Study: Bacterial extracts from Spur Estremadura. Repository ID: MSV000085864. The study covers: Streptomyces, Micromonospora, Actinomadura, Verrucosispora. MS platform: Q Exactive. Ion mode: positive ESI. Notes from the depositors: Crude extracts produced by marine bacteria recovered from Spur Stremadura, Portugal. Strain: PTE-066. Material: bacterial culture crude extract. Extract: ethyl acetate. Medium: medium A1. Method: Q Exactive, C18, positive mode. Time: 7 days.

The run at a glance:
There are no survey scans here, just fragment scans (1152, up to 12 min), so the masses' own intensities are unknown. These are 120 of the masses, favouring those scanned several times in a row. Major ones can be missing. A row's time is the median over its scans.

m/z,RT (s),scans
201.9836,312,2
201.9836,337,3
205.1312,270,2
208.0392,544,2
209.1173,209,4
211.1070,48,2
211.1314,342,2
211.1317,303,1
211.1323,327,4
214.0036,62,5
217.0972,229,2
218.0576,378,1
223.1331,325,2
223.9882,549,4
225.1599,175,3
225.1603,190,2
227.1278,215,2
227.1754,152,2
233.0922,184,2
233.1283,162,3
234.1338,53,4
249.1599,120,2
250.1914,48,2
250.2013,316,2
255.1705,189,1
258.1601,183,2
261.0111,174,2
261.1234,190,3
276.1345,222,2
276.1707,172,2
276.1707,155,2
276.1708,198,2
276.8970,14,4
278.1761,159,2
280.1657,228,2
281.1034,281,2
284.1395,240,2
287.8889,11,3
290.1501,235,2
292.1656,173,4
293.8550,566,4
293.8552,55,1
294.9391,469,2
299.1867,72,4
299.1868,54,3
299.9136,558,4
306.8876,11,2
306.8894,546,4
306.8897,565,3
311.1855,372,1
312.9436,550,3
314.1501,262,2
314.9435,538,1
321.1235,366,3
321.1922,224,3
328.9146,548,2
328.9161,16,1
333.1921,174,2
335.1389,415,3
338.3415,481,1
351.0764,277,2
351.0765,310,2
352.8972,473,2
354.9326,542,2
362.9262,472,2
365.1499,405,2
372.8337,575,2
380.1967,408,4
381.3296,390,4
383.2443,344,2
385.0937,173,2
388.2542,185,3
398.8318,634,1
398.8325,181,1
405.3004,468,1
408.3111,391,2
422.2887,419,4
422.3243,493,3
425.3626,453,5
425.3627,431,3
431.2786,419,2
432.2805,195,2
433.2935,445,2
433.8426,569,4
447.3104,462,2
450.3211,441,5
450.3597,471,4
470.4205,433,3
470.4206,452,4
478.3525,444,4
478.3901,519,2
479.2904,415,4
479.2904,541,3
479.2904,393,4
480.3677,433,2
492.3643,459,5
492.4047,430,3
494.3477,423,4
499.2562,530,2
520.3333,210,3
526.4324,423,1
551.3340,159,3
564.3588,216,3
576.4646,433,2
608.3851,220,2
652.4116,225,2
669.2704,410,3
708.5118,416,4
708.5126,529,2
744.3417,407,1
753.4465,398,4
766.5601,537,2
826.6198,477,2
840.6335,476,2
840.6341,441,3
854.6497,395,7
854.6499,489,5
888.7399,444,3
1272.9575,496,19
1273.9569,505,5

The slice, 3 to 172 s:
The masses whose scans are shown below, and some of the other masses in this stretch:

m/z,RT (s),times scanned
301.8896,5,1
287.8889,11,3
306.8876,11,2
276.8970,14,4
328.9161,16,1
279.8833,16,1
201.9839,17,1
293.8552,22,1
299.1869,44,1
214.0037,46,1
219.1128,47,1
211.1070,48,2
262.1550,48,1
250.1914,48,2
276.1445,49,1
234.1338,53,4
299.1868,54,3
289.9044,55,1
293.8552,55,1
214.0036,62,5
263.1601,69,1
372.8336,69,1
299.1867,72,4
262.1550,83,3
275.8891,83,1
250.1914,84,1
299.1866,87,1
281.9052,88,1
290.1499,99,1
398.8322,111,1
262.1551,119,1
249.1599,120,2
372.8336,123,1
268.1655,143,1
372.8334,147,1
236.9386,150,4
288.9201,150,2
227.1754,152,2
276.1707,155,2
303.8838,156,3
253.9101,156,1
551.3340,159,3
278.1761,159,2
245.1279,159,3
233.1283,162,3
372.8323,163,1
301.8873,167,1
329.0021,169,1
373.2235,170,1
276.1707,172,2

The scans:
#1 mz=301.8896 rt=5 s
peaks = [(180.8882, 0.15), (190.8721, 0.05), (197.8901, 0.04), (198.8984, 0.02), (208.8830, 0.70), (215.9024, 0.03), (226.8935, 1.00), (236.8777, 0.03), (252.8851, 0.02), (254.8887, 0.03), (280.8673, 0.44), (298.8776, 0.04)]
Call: Reads as inorganic or metal-containing ion.

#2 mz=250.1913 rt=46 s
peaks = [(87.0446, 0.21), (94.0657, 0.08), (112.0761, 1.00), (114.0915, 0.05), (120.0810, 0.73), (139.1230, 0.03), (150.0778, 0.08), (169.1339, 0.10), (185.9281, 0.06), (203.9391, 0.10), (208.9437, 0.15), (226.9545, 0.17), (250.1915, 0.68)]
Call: Composition C14H24N3O+; not identified further.
Peaks:
250.1915 = C14H24N3O+ precursor
169.1339 = C9H17N2O+ (loss of C5H7N)
120.0810 = C8H10N+
114.0915 = C6H12NO+
112.0761 = C6H10NO+
94.0657 = C6H8N+

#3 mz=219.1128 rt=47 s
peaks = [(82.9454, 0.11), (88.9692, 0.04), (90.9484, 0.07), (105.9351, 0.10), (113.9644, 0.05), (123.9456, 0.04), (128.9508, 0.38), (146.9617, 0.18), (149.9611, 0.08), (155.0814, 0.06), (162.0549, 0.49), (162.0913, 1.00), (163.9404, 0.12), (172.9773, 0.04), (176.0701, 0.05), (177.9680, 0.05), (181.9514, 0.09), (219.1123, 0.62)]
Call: Likely formula C12H14N2O2 ([M+H]+, ion C12H15N2O2+).
Peaks:
219.1123 = C12H15N2O2+ precursor
176.0701 = C10H10NO2+ (loss of C2H5N)
162.0913 = C10H12NO+ (loss of C2H3NO)
162.0549 = C9H8NO2+ (loss of C3H7N)
155.0814 = C7H11N2O2+ (loss of C5H4)
Candidates for C12H14N2O2 [M+H]+, with the chance of each:
14% Primidone, CCC1(c2ccccc2)C(O)=NCN=C1O
86% other

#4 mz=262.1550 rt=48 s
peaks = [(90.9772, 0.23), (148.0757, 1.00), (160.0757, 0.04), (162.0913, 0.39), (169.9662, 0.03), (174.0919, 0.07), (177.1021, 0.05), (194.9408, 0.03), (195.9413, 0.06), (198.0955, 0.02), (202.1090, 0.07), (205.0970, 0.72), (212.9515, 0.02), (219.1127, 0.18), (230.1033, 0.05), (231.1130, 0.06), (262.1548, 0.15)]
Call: [M+H]+ of C14H19N3O2; best candidate, uncertain: CNC(=O)Oc1ccc2c(c1)C1(C)CCN(C)C1N2. Class: Indoles and derivatives.
Peaks:
262.1548 = C14H20N3O2+ precursor
231.1130 = C13H15N2O2+ (loss of CH5N)
219.1127 = C12H15N2O2+ (loss of C2H5N)
205.0970 = C11H13N2O2+ (loss of C3H7N)
177.1021 = C10H13N2O+ (loss of C4H7NO)
174.0919 = C11H12NO+ (loss of C3H8N2O)
162.0913 = C10H12NO+
148.0757 = C9H10NO+
Candidates for C14H19N3O2 [M+H]+, with the chance of each:
67% CNC(=O)Oc1ccc2c(c1)C1(C)CCN(C)C1N2
6% CNC(=O)Oc1ccc2c(c1)C1CCN(C)C1N2C
3% CN1CCC2(C)c3cc(OC(N)=O)ccc3N(C)C12
24% other

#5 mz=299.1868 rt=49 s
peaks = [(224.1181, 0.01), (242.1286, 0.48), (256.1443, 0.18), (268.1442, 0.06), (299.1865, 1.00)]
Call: Likely formula C17H22N4O ([M+H]+, ion C17H23N4O+).
Peaks:
299.1865 = C17H23N4O+ precursor
268.1442 = C16H18N3O+ (loss of CH5N)
256.1443 = C15H18N3O+ (loss of C2H5N)
242.1286 = C14H16N3O+ (loss of C3H7N)

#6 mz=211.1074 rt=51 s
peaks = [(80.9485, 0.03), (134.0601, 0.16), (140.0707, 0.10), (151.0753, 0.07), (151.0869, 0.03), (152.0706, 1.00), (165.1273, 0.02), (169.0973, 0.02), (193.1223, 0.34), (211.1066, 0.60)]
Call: [M+H]+ of C10H14N2O3; best candidate, uncertain: CC(=O)NCc1c(CO)cnc(C)c1O.
Peaks:
211.1066 = C10H15N2O3+ precursor
152.0706 = C8H10NO2+ (loss of C2H5NO)
151.0753 = C9H11O2+ (loss of CH4N2O)
140.0707 = C7H10NO2+ (loss of C3H5NO)
134.0601 = C8H8NO+ (loss of C2H7NO2)
Candidates for C10H14N2O3 [M+H]+, with the chance of each:
52% CC(=O)NCc1c(CO)cnc(C)c1O
48% other

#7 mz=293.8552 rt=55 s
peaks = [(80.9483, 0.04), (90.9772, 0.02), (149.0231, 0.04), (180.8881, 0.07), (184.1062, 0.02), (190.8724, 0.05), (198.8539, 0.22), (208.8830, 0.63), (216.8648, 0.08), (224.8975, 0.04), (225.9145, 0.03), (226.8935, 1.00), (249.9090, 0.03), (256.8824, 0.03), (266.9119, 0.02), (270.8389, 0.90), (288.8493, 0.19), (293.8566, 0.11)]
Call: Reads as inorganic or metal-containing ion.

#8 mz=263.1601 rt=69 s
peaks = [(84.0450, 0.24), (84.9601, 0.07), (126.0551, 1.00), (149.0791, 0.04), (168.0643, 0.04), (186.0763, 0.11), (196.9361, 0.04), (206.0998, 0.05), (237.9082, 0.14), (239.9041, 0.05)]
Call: Tentative composition C11H23N2O5+.
Peaks:
186.0763 = C8H12NO4+
126.0551 = C6H8NO2+
84.0450 = C4H6NO+

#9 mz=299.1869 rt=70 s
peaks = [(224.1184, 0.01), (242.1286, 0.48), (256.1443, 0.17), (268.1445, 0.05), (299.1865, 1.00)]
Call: Likely formula C17H22N4O ([M+H]+, ion C17H23N4O+).
Peaks:
299.1865 = C17H23N4O+ precursor
268.1445 = C16H18N3O+ (loss of CH5N)
256.1443 = C15H18N3O+ (loss of C2H5N)
242.1286 = C14H16N3O+ (loss of C3H7N)

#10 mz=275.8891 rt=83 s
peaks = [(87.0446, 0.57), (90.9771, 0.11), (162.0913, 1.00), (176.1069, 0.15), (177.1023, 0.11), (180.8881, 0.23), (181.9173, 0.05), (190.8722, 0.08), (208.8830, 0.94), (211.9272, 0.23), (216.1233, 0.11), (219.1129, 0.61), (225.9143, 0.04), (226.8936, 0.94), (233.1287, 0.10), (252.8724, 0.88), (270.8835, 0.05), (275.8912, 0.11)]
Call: Reads as inorganic or metal-containing ion.

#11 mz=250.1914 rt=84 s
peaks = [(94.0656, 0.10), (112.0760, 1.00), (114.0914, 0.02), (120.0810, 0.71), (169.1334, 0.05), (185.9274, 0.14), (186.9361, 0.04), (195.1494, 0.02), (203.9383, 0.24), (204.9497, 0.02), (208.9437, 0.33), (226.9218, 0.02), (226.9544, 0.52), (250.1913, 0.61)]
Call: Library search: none. No confident formula. Small ions: 120.0810 C8H10N+, 112.0760 C6H10NO+, 94.0656 C6H8N+. Possible markers: 120.0810 (phenylalanine immonium).

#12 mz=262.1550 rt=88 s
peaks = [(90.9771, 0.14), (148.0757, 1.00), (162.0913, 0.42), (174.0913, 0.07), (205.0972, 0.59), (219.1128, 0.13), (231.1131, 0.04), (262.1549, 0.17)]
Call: Composition C14H20N3O2+; not identified further.
Peaks:
262.1549 = C14H20N3O2+ precursor
231.1131 = C13H15N2O2+ (loss of CH5N)
219.1128 = C12H15N2O2+ (loss of C2H5N)
205.0972 = C11H13N2O2+ (loss of C3H7N)
174.0913 = C11H12NO+ (loss of C3H8N2O)
162.0913 = C10H12NO+
148.0757 = C9H10NO+

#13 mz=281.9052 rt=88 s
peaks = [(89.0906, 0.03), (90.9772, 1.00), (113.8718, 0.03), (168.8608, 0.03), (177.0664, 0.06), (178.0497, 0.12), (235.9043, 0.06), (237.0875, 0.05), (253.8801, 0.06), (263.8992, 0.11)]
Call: Reads as inorganic or metal-containing ion.

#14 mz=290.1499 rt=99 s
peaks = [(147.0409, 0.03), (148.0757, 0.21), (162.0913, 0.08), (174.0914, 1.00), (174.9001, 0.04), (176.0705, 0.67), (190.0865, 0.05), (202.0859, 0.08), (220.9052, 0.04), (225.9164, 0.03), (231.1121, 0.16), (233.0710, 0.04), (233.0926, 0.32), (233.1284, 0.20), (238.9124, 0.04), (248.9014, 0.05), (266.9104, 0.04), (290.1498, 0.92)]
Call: Tentative composition C15H20N3O3+. Class: Indoles and derivatives.
Peaks:
290.1498 = C15H20N3O3+ precursor
233.1284 = C13H17N2O2+ (loss of C2H3NO)
233.0926 = C12H13N2O3+ (loss of C3H7N)
231.1121 = C13H15N2O2+ (loss of C2H5NO)
202.0859 = C12H12NO2+ (loss of C3H8N2O)
190.0865 = C11H12NO2+
176.0705 = C10H10NO2+
174.0914 = C11H12NO+
162.0913 = C10H12NO+
148.0757 = C9H10NO+

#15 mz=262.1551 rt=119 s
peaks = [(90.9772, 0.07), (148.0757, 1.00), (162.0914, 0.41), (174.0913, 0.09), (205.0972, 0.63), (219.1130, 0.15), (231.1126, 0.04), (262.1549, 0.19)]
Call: Composition C14H20N3O2+; not identified further. Class: Indoles and derivatives.
Peaks:
262.1549 = C14H20N3O2+ precursor
219.1130 = C12H15N2O2+ (loss of C2H5N)
205.0972 = C11H13N2O2+ (loss of C3H7N)
174.0913 = C11H12NO+ (loss of C3H8N2O)
162.0914 = C10H12NO+
148.0757 = C9H10NO+

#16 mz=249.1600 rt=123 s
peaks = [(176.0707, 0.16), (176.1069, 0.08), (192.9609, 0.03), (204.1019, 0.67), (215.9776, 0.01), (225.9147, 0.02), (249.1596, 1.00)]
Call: Tentative composition C14H21N2O2+.
Peaks:
249.1596 = C14H21N2O2+ precursor
204.1019 = C12H14NO2+ (loss of C2H7N)
176.1069 = C11H14NO+ (loss of C3H7NO)
176.0707 = C10H10NO2+ (loss of C4H11N)

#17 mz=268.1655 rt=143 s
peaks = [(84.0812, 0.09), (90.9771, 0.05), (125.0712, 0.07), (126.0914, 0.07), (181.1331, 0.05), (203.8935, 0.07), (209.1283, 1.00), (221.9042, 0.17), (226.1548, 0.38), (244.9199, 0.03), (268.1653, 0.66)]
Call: Likely formula C13H21N3O3 ([M+H]+, ion C13H22N3O3+). Class: Carboxylic acids and derivatives.
Peaks:
268.1653 = C13H22N3O3+ precursor
226.1548 = C11H20N3O2+ (loss of C2H2O)
209.1283 = C11H17N2O2+ (loss of C2H5NO)
181.1331 = C10H17N2O+ (loss of C3H5NO2)
126.0914 = C7H12NO+
125.0712 = C6H9N2O+
84.0812 = C5H10N+
Candidates for C13H21N3O3 [M+H]+, with the chance of each:
21% CC(=O)NCCCCC1NC(=O)C2CCCN2C1=O (in silico)
79% other

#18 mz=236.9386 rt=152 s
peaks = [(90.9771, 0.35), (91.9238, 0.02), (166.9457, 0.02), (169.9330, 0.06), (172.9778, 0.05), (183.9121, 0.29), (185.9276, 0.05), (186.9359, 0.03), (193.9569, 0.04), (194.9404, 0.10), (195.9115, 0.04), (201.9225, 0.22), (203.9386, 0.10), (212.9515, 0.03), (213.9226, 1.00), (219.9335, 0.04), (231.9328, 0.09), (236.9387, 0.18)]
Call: Reads as inorganic or metal-containing ion.

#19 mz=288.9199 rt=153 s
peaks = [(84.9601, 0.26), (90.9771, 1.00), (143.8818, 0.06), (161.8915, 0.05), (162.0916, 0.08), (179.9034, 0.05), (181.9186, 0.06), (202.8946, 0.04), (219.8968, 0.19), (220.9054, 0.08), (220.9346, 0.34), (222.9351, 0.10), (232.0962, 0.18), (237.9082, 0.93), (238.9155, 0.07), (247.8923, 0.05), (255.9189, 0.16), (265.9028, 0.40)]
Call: Reads as inorganic or metal-containing ion.

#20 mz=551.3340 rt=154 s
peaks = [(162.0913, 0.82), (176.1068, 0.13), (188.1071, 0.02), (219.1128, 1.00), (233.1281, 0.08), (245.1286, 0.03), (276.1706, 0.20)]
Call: Likely Physostigmine, CNC(=O)Oc1ccc2c(c1)C1(C)CCN(C)C1N2C (C15H21N3O2, [2M+H]+). Class: Indoles and derivatives. This ion alone may not settle the call.
Peaks:
276.1706 = C15H22N3O2+
233.1281 = C13H17N2O2+
219.1128 = C12H15N2O2+
176.1068 = C11H14NO+
162.0913 = C10H12NO+

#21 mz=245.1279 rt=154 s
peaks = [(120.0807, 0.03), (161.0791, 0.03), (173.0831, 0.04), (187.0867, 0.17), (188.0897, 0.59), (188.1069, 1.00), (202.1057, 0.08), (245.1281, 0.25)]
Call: Likely formula C14H16N2O2 ([M+H]+, ion C14H17N2O2+). This scan alone may not settle the call.
Peaks:
245.1281 = C14H17N2O2+ precursor
188.1069 = C12H14NO+ (loss of C2H3NO)
187.0867 = C11H11N2O+ (loss of C3H6O)
Candidates for C14H16N2O2 [M+H]+, with the chance of each:
26% cyclo(L-Phe-D-Pro), O=C1NC(Cc2ccccc2)C(=O)N2CCCC12
74% other

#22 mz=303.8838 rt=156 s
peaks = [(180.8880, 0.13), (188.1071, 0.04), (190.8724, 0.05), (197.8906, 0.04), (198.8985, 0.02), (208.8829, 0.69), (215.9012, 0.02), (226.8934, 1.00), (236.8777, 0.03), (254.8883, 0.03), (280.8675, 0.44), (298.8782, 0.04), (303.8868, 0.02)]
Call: Reads as inorganic or metal-containing ion.

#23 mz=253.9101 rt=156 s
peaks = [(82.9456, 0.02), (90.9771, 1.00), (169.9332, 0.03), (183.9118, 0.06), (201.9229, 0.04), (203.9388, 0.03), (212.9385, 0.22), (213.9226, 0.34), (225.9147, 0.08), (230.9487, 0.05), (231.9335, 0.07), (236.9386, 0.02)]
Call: Reads as inorganic or metal-containing ion.

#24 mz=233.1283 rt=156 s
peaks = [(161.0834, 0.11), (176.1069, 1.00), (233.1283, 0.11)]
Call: [M+H]+ of C13H16N2O2; best candidate, uncertain: 2-[3-(dimethylamino)propyl]isoindole-1,3-dione, CN(C)CCCN1C(=O)c2ccccc2C1=O. Class: Isoindoles and derivatives. This scan alone may not settle the call.
Peaks:
233.1283 = C13H17N2O2+ precursor
176.1069 = C11H14NO+ (loss of C2H3NO)
161.0834 = C10H11NO+•
Candidates for C13H16N2O2 [M+H]+, with the chance of each:
62% 2-[3-(dimethylamino)propyl]isoindole-1,3-dione, CN(C)CCCN1C(=O)c2ccccc2C1=O
3% 2-[3-(ethylamino)propyl]isoindole-1,3-dione, CCNCCCN1C(=O)c2ccccc2C1=O
35% other

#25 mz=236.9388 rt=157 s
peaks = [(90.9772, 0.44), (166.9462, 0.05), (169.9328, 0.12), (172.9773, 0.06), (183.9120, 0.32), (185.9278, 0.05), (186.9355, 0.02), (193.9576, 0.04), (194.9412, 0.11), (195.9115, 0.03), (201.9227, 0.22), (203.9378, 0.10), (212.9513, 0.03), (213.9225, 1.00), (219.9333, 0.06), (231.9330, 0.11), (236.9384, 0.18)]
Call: Reads as inorganic or metal-containing ion.

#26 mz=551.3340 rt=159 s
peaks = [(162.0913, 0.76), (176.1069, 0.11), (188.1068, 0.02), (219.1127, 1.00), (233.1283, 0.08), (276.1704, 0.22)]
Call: Likely Physostigmine, CNC(=O)Oc1ccc2c(c1)C1(C)CCN(C)C1N2C (C15H21N3O2, [2M+H]+). This ion alone may not settle the call.
Peaks:
276.1704 = C15H22N3O2+
233.1283 = C13H17N2O2+
219.1127 = C12H15N2O2+
176.1069 = C11H14NO+
162.0913 = C10H12NO+

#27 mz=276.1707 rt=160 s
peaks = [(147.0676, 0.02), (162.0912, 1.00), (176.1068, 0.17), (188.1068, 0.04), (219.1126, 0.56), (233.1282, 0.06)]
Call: Elutes with scan 20, and the two masses fit one molecule, C15H21N3O2, as [2M+H]+ there and [M+H]+ here. C15H21N3O2, seen as [M+H]+. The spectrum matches Physostigmine, CN=C(O)Oc1ccc2c(c1)C1(C)CCN(C)C1N2C (MSI level 2). Regioisomers cannot be ruled out by MS2.
Peaks:
233.1282 = C13H17N2O2+ (loss of C2H5N)
219.1126 = C12H15N2O2+ (loss of C3H7N)
188.1068 = C12H14NO+ (loss of C3H8N2O)
176.1068 = C11H14NO+
162.0912 = C10H12NO+

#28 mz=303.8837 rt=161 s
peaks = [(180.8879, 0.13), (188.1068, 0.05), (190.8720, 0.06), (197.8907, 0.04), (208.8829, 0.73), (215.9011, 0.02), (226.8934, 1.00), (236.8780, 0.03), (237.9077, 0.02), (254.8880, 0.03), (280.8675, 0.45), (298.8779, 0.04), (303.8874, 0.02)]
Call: Reads as inorganic or metal-containing ion.

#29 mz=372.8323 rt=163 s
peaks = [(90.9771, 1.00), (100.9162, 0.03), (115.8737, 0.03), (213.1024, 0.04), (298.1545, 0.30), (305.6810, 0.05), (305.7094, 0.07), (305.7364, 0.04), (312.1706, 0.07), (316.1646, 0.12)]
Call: Reads as inorganic or metal-containing ion. This scan alone may not settle the call.

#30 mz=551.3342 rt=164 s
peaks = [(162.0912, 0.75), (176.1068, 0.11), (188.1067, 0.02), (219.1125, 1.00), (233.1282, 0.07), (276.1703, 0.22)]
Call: [2M+H]+ of C15H21N3O2; best candidate, uncertain: Physostigmine, CNC(=O)Oc1ccc2c(c1)C1(C)CCN(C)C1N2C. This ion alone may not settle the call.
Peaks:
276.1703 = C15H22N3O2+
233.1282 = C13H17N2O2+
219.1125 = C12H15N2O2+
176.1068 = C11H14NO+
162.0912 = C10H12NO+

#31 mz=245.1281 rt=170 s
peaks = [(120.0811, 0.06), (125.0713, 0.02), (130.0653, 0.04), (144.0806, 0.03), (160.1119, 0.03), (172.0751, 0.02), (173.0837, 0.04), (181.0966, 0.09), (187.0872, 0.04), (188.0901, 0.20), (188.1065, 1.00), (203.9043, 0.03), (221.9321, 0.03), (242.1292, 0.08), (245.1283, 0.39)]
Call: Tentative composition C14H17N2O2+. This scan alone may not settle the call.
Peaks:
245.1283 = C14H17N2O2+ precursor
188.1065 = C12H14NO+ (loss of C2H3NO)
187.0872 = C11H11N2O+ (loss of C3H6O)
181.0966 = C9H13N2O2+ (loss of C5H4)
130.0653 = C9H8N+
120.0811 = C8H10N+

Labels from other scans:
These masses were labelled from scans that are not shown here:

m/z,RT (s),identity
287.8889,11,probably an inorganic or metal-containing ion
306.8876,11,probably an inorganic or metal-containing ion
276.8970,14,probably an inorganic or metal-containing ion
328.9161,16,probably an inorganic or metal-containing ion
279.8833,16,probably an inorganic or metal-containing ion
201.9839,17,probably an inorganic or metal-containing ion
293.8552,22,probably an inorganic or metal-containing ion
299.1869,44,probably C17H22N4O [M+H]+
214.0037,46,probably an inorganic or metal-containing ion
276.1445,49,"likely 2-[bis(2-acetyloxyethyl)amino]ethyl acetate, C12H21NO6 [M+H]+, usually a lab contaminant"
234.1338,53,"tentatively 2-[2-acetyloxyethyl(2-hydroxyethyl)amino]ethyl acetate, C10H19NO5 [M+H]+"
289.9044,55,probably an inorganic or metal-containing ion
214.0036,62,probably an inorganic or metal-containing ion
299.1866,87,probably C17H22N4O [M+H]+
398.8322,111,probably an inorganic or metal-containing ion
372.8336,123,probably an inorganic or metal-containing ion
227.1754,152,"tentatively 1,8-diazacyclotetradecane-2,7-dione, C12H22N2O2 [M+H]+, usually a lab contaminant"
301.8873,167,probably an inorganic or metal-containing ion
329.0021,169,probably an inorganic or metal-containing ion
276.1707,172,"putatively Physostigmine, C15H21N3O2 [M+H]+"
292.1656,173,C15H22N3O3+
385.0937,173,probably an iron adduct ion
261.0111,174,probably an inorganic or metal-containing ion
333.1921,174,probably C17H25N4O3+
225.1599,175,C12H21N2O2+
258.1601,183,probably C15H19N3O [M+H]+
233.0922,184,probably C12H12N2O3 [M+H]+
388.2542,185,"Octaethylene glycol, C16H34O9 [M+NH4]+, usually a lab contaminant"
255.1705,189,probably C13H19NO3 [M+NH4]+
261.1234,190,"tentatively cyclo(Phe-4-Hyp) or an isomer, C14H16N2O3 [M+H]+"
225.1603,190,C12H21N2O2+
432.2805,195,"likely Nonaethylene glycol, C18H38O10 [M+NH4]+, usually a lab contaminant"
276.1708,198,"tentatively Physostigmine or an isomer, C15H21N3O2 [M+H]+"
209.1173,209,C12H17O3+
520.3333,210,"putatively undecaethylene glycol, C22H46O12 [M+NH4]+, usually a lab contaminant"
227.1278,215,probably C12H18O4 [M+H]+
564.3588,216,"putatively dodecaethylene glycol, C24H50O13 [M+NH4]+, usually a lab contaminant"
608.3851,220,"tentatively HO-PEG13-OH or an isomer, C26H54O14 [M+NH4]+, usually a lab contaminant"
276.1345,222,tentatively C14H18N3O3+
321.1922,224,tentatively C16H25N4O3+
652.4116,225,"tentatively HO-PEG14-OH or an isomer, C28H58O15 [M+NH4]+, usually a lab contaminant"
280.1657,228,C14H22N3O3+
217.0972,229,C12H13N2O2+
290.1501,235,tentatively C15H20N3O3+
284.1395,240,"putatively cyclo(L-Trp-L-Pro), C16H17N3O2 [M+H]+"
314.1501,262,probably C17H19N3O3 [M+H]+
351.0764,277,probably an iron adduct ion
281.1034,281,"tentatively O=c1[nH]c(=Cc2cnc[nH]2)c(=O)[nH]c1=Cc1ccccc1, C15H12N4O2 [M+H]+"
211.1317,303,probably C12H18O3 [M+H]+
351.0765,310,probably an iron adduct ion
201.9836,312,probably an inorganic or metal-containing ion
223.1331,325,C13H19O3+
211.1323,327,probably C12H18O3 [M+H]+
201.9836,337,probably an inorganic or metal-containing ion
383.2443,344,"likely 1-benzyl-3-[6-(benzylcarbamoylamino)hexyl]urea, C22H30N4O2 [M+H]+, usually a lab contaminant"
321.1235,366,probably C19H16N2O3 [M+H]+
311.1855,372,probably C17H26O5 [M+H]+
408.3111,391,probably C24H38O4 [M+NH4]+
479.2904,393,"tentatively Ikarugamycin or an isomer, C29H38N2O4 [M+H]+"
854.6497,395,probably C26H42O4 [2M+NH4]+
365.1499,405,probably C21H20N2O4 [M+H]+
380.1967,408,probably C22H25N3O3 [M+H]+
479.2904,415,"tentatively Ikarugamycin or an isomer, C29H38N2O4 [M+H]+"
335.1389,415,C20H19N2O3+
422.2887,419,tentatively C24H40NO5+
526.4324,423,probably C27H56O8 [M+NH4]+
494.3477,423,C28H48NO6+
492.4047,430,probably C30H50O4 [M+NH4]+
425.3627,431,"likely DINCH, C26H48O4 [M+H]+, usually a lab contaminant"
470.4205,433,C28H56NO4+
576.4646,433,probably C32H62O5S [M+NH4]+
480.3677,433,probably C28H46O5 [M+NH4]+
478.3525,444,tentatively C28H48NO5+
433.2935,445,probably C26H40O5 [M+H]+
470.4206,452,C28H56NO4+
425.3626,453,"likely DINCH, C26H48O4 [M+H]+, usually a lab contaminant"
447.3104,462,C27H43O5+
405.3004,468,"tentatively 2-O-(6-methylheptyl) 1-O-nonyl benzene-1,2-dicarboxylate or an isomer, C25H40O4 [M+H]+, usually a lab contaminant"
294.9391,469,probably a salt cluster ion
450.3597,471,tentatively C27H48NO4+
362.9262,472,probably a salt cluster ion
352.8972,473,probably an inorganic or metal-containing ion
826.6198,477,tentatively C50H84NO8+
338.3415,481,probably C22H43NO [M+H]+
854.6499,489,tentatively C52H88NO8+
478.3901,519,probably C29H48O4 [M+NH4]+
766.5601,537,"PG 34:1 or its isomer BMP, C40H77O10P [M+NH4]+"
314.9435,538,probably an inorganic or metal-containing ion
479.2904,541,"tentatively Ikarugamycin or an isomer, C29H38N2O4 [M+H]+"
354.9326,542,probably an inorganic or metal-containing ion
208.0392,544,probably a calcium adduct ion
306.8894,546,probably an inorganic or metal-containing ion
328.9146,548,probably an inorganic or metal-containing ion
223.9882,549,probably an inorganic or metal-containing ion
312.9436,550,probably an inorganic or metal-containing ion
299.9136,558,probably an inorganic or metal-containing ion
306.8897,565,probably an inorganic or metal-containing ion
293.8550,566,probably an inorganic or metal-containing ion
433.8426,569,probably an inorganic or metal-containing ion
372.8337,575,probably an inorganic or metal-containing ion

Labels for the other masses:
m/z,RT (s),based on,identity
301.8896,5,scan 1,probably an inorganic or metal-containing ion
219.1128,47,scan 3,probably C12H14N2O2 [M+H]+
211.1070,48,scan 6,"tentatively CC(=O)NCc1c(CO)cnc(C)c1O, C10H14N2O3 [M+H]+"
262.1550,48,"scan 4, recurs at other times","tentatively CNC(=O)Oc1ccc2c(c1)C1(C)CCN(C)C1N2, C14H19N3O2 [M+H]+ (perhaps background, or a peak's tail)"
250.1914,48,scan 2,C14H24N3O+
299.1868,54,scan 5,probably C17H22N4O [M+H]+
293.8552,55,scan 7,probably an inorganic or metal-containing ion
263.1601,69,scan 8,tentatively C11H23N2O5+
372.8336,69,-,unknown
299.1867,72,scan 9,probably C17H22N4O [M+H]+
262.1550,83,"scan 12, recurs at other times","C14H20N3O2+ (perhaps background, or a peak's tail)"
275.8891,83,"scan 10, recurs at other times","probably an inorganic or metal-containing ion (perhaps background, or a peak's tail)"
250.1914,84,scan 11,unknown
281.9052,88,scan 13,probably an inorganic or metal-containing ion
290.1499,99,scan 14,tentatively C15H20N3O3+
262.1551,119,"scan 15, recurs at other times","C14H20N3O2+ (perhaps background, or a peak's tail)"
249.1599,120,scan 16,tentatively C14H21N2O2+
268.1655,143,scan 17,probably C13H21N3O3 [M+H]+
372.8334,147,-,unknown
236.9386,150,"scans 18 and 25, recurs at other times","probably an inorganic or metal-containing ion (perhaps background, or a peak's tail)"
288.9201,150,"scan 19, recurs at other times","probably an inorganic or metal-containing ion (perhaps background, or a peak's tail)"
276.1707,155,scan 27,"putatively Physostigmine, C15H21N3O2 [M+H]+"
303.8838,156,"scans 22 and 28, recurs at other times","probably an inorganic or metal-containing ion (perhaps background, or a peak's tail)"
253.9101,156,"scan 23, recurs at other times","probably an inorganic or metal-containing ion (perhaps background, or a peak's tail)"
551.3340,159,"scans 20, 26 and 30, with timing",probably [2M+H]+ of the molecule that gives 276.1707 (putatively Physostigmine)
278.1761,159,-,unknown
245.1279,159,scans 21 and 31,probably C14H16N2O2 [M+H]+
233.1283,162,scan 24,"tentatively 2-[3-(dimethylamino)propyl]isoindole-1,3-dione, C13H16N2O2 [M+H]+"
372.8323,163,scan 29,probably an inorganic or metal-containing ion
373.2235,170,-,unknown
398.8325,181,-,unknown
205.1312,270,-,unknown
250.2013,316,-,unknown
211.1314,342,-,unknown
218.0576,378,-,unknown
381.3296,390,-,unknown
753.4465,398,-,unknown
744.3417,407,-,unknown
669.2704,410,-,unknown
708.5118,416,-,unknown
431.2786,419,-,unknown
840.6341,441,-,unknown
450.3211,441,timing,probably [M+NH4]+ of the molecule that gives 433.2935 (C26H40O5)
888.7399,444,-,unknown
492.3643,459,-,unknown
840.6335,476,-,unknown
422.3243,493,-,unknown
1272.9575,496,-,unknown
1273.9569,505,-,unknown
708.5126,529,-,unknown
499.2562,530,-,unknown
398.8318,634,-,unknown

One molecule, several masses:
- At 155 s, 2 masses probably come from one molecule, putatively Physostigmine (C15H21N3O2): 276.1707 [M+H]+ and 551.3340 [2M+H]+.
- At 445 s, 2 masses probably come from one molecule, C26H40O5: 433.2935 [M+H]+ and 450.3211 [M+NH4]+.